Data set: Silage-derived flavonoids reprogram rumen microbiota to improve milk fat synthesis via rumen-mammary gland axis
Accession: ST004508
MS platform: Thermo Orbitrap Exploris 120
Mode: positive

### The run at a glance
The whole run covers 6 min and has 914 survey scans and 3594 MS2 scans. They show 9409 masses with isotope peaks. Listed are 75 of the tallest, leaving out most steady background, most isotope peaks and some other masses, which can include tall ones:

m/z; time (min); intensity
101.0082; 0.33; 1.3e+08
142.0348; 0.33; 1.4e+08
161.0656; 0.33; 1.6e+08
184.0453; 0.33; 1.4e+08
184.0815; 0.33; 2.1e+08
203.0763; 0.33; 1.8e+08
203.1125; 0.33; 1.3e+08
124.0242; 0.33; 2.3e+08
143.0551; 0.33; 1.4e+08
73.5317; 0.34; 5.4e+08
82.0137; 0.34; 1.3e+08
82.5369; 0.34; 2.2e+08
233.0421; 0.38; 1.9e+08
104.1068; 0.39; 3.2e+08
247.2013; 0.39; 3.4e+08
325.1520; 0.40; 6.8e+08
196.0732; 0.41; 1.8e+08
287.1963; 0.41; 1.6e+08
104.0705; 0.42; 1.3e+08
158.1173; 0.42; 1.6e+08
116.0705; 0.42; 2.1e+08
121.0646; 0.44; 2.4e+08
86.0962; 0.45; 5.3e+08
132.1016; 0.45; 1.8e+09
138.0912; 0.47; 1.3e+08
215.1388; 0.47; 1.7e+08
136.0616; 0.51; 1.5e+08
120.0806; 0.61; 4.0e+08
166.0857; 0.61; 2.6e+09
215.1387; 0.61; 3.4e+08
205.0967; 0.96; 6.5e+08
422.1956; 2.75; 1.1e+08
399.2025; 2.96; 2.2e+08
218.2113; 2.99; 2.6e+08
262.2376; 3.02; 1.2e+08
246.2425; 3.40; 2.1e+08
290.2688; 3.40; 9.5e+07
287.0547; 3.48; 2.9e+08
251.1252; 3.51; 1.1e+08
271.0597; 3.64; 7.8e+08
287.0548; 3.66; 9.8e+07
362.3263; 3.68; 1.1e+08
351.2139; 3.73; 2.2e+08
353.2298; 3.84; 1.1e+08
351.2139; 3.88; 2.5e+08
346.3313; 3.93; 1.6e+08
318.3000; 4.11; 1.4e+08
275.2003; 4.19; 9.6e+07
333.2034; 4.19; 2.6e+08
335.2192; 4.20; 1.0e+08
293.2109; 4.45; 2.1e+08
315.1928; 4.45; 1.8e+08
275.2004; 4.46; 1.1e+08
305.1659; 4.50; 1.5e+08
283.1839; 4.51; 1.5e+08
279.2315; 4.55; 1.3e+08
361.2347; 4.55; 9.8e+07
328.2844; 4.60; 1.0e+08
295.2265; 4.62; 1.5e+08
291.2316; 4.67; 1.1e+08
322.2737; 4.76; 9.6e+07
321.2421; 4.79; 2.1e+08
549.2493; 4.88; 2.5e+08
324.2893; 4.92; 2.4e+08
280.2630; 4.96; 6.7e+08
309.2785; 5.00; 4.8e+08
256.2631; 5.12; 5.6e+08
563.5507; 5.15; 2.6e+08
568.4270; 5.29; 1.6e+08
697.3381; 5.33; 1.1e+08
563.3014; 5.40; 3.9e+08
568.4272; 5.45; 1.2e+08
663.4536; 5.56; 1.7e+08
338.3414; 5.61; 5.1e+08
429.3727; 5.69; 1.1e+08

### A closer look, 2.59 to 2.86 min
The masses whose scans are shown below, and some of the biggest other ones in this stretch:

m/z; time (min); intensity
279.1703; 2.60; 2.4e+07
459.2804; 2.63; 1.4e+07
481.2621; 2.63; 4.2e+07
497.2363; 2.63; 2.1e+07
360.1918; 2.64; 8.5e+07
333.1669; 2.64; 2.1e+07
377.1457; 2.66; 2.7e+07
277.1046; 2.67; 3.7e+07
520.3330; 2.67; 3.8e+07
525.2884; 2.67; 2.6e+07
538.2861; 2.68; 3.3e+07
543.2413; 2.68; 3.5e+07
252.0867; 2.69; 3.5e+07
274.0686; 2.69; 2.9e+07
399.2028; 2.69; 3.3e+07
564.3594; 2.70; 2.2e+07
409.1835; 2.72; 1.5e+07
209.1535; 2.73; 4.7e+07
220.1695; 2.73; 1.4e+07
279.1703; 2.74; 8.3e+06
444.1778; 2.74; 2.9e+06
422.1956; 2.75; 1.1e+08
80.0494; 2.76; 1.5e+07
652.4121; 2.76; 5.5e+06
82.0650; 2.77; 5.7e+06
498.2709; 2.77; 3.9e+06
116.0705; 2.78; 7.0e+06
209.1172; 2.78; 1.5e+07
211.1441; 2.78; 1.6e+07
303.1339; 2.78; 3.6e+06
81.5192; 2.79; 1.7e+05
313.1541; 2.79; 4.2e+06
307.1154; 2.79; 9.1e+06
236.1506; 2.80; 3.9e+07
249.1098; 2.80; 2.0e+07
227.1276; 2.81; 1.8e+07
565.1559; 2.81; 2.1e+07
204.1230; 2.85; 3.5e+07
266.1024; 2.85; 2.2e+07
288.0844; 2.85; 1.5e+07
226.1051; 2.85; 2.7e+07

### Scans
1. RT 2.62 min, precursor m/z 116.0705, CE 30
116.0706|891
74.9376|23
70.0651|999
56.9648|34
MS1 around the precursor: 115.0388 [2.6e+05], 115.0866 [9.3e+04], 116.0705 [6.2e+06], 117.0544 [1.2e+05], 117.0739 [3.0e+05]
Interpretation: Losses from the precursor: CH2O2 to 70.0651. Tentatively Proline, O=C(O)C1CCCN1 (C5H9NO2, [M+H]+). Confidence 0.54. Class: Carboxylic acids and derivatives.
Possible structures for C5H9NO2 [M+H]+ (probability): Proline, O=C(O)C1CCCN1, p=0.54; not listed, p=0.46

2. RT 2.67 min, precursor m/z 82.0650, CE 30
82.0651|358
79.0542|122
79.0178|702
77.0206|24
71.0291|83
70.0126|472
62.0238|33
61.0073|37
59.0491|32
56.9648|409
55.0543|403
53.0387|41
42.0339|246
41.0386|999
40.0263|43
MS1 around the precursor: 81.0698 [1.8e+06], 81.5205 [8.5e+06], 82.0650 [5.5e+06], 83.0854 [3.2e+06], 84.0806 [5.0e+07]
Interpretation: Losses from the precursor: HCN to 55.0543. The ion is C5H8N+. A better scan would help confirm this. The spectrum may be mixed.

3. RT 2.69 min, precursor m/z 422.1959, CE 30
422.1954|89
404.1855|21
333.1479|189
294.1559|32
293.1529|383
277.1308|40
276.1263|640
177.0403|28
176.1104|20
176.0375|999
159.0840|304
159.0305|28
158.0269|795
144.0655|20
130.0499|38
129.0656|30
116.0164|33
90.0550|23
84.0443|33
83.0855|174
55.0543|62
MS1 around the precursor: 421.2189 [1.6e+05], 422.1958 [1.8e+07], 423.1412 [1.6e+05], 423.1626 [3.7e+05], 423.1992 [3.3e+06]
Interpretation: Losses from the precursor: C5H7NO3 to 293.1529. Ion C17H32N3O7S+, likely [M+H]+ of C17H31N3O7S; structure open. Confidence 0.73.

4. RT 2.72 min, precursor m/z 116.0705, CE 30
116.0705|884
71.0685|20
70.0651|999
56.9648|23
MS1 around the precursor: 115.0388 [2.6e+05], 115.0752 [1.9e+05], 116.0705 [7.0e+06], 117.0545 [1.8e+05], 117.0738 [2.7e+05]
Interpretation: Losses from the precursor: CH2O2 to 70.0651. Tentatively Proline, O=C(O)C1CCCN1 (C5H9NO2, [M+H]+). Confidence 0.54.
Possible structures for C5H9NO2 [M+H]+ (probability): Proline, O=C(O)C1CCCN1, p=0.54; not listed, p=0.46

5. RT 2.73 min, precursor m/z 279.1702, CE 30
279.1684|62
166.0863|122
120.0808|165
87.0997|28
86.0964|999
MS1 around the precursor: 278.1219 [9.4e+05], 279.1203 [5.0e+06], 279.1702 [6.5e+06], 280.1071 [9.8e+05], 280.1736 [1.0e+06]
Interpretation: Tentatively H-Leu-Phe-OH, CC(C)CC(N)C(=O)NC(Cc1ccccc1)C(=O)O or a related isomer (C15H22N2O3, [M+H]+). Confidence 0.53.

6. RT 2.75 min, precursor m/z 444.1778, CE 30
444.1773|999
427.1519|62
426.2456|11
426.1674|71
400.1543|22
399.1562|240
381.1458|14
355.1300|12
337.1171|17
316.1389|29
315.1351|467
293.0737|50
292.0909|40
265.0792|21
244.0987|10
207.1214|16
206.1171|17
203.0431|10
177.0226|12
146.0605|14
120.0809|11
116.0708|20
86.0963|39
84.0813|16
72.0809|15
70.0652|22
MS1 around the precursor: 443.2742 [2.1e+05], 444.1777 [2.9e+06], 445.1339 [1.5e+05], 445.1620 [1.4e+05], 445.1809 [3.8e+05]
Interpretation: Comes out with scan 3, and together they fit one molecule, C17H31N3O7S, as [M+H]+ there and [M+Na]+ here. That would make the ion C17H31N3NaO7S+.

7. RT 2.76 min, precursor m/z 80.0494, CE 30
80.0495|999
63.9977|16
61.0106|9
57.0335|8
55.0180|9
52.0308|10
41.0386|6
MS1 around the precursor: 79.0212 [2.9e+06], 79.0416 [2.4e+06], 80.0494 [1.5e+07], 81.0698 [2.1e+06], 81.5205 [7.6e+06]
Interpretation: Tentative composition C5H6N+.

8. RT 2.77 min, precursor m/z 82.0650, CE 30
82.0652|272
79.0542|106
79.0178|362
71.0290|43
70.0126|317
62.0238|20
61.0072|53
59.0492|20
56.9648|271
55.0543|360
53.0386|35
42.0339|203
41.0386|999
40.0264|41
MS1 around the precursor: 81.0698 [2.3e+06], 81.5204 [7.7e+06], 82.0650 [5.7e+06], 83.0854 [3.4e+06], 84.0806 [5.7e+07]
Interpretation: Losses from the precursor: HCN to 55.0543. The ion is C5H8N+. A better scan would help confirm this. Confidence 0.97. The spectrum may be mixed.

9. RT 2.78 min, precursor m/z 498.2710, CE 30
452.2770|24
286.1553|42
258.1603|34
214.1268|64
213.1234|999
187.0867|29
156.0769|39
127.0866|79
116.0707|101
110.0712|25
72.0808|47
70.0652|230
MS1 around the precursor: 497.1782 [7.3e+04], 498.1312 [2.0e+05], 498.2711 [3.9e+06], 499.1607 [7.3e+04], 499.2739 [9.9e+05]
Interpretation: Ion C26H36N5O5+, likely [M+H]+ of C26H35N5O5; structure open. Confidence 0.98.
Possible structures for C26H35N5O5 [M+H]+ (probability): CC(C)C(N)C(=O)NC(Cc1c[nH]c2ccccc12)C(=O)N1CCCC1C(=O)N1CCCC1C(=O)O (in silico), p=0.22; not listed, p=0.78

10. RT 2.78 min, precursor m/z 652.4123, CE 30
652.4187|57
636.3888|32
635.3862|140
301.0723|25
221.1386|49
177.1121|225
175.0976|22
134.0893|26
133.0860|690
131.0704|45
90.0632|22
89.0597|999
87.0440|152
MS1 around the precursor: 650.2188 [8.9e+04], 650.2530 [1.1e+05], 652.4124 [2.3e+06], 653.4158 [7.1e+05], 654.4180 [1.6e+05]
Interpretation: C28H58O15, [M+NH4]+: HO-PEG14-OH or an isomer (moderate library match). OCCOCCOCCOCCOCCOCCOCCOCCOCCOCCOCCOCCOCCOCCO

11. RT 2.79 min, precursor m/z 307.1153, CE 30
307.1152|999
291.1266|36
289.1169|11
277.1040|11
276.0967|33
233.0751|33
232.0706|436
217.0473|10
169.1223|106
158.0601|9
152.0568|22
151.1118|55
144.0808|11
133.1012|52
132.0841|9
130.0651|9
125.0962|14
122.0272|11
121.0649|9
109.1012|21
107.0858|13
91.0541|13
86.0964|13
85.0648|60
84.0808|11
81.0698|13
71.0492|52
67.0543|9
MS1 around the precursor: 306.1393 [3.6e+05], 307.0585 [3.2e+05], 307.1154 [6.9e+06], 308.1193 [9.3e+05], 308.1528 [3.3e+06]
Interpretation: Ion C14H20NaO6+, likely [M+Na]+ of C14H20O6; structure open. Confidence 0.95.
Possible structures for C14H20O6 [M+Na]+ (probability): COc1cc(C=CCO)cc(OC)c1OC(CO)CO, p=0.47; not listed, p=0.53

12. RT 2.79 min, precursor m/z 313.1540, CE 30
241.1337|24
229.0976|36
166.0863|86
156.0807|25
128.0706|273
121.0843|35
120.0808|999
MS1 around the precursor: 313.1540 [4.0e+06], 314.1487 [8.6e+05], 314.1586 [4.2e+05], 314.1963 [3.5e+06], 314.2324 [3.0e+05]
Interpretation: Phe-Phe, NC(Cc1ccccc1)C(=O)NC(Cc1ccccc1)C(=O)O or a close isomer (C18H20N2O3, [M+H]+). Confidence 0.92. Class: Carboxylic acids and derivatives.

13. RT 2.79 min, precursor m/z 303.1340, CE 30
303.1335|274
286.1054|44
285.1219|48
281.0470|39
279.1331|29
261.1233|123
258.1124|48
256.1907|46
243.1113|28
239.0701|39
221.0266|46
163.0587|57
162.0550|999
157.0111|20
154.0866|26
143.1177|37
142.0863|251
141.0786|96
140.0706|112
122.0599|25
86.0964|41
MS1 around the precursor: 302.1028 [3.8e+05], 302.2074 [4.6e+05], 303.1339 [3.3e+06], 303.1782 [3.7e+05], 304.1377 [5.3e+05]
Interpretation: Ion C16H19N2O4+, likely [M+H]+ of C16H18N2O4; structure open. Confidence 0.83.

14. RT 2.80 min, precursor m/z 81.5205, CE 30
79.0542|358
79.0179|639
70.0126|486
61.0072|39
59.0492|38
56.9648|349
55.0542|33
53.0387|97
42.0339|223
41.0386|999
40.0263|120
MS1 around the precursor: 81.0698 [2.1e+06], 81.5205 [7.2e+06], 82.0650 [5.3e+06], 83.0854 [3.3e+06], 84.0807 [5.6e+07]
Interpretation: No confident formula. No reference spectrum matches. The spectrum may be mixed.

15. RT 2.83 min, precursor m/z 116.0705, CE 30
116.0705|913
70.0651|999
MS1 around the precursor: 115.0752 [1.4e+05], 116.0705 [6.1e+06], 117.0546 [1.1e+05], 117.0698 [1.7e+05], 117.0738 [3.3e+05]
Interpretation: Losses from the precursor: CH2O2 to 70.0651. Tentatively Proline, O=C(O)C1CCCN1 (C5H9NO2, [M+H]+). Confidence 0.54.
Possible structures for C5H9NO2 [M+H]+ (probability): Proline, O=C(O)C1CCCN1, p=0.54; not listed, p=0.46

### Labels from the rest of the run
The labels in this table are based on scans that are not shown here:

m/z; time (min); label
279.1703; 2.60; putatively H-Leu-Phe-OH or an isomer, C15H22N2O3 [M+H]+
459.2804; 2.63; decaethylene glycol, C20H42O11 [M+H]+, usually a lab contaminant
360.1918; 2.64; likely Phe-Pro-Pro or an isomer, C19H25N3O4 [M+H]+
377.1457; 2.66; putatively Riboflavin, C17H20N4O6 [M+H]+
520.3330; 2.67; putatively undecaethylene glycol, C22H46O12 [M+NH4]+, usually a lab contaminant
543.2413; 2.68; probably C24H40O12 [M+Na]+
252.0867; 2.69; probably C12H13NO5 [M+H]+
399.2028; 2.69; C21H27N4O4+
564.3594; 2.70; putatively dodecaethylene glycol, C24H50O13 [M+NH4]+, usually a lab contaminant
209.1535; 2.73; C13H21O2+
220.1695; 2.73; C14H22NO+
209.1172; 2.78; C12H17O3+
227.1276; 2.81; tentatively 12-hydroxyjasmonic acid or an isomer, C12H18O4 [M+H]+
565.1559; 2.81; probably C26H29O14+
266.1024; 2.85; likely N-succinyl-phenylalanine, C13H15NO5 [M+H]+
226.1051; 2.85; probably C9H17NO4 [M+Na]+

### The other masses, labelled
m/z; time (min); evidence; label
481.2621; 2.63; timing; probably [M+Na]+ of the molecule that gives 459.2804 (decaethylene glycol), usually a lab contaminant
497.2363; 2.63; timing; probably [M+K]+ of the molecule that gives 459.2804 (decaethylene glycol), usually a lab contaminant
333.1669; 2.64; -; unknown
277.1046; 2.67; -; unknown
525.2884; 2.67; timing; probably [M+Na]+ of the molecule that gives 520.3330 (putatively undecaethylene glycol), usually a lab contaminant
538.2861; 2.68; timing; probably [M+NH4]+ of the molecule that gives 543.2413 (C24H40O12)
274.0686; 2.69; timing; probably [M+Na]+ of the molecule that gives 252.0867 (C12H13NO5)
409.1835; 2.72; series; probably an ethoxylated polymer, one of a series 44.026 Da apart in neutral mass
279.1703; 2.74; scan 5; tentatively H-Leu-Phe-OH or an isomer, C15H22N2O3 [M+H]+
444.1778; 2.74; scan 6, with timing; probably [M+Na]+ of the molecule that gives 422.1956 (C17H31N3O7S)
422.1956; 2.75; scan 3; probably C17H31N3O7S [M+H]+
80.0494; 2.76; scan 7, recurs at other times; tentatively C5H6N+ (perhaps background, or a peak's tail)
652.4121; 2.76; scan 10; tentatively HO-PEG14-OH or an isomer, C28H58O15 [M+NH4]+, usually a lab contaminant
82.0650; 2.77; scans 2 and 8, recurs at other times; probably C5H8N+ (the spectrum may be mixed) (perhaps background, or a peak's tail)
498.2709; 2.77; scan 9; probably C26H35N5O5 [M+H]+
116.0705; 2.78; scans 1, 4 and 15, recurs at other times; tentatively Proline, C5H9NO2 [M+H]+ (perhaps background, or a peak's tail)
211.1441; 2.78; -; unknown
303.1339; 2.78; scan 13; probably C16H18N2O4 [M+H]+
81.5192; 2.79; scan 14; unknown
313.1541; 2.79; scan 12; Phe-Phe or an isomer, C18H20N2O3 [M+H]+
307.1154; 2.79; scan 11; probably C14H20O6 [M+Na]+
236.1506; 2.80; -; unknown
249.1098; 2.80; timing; probably [M+Na]+ of the molecule that gives 227.1276 (tentatively 12-hydroxyjasmonic acid or an isomer)
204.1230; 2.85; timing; probably [M+H]+ of the molecule that gives 226.1051 (C9H17NO4)
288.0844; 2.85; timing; probably [M+Na]+ of the molecule that gives 266.1024 (likely N-succinyl-phenylalanine)

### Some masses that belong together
- At 2.63 min, 3 masses probably come from one molecule, decaethylene glycol (C20H42O11), usually a lab contaminant: 459.2804 [M+H]+, 481.2621 [M+Na]+ and 497.2363 [M+K]+.
- At 2.67 min, 2 masses probably come from one molecule, putatively undecaethylene glycol (C22H46O12), usually a lab contaminant: 520.3330 [M+NH4]+ and 525.2884 [M+Na]+.
- At 2.68 min, 2 masses probably come from one molecule, C24H40O12: 543.2413 [M+Na]+ and 538.2861 [M+NH4]+.
- At 2.69 min, 2 masses probably come from one molecule, C12H13NO5: 252.0867 [M+H]+ and 274.0686 [M+Na]+.
- At 2.75 min, 2 masses probably come from one molecule, C17H31N3O7S: 422.1956 [M+H]+ and 444.1778 [M+Na]+.
- At 2.81 min, 2 masses probably come from one molecule, tentatively 12-hydroxyjasmonic acid or an isomer (C12H18O4): 227.1276 [M+H]+ and 249.1098 [M+Na]+.
- At 2.85 min, 2 masses probably come from one molecule, likely N-succinyl-phenylalanine (C13H15NO5): 266.1024 [M+H]+ and 288.0844 [M+Na]+.
- At 2.85 min, 2 masses probably come from one molecule, C9H17NO4: 226.1051 [M+Na]+ and 204.1230 [M+H]+.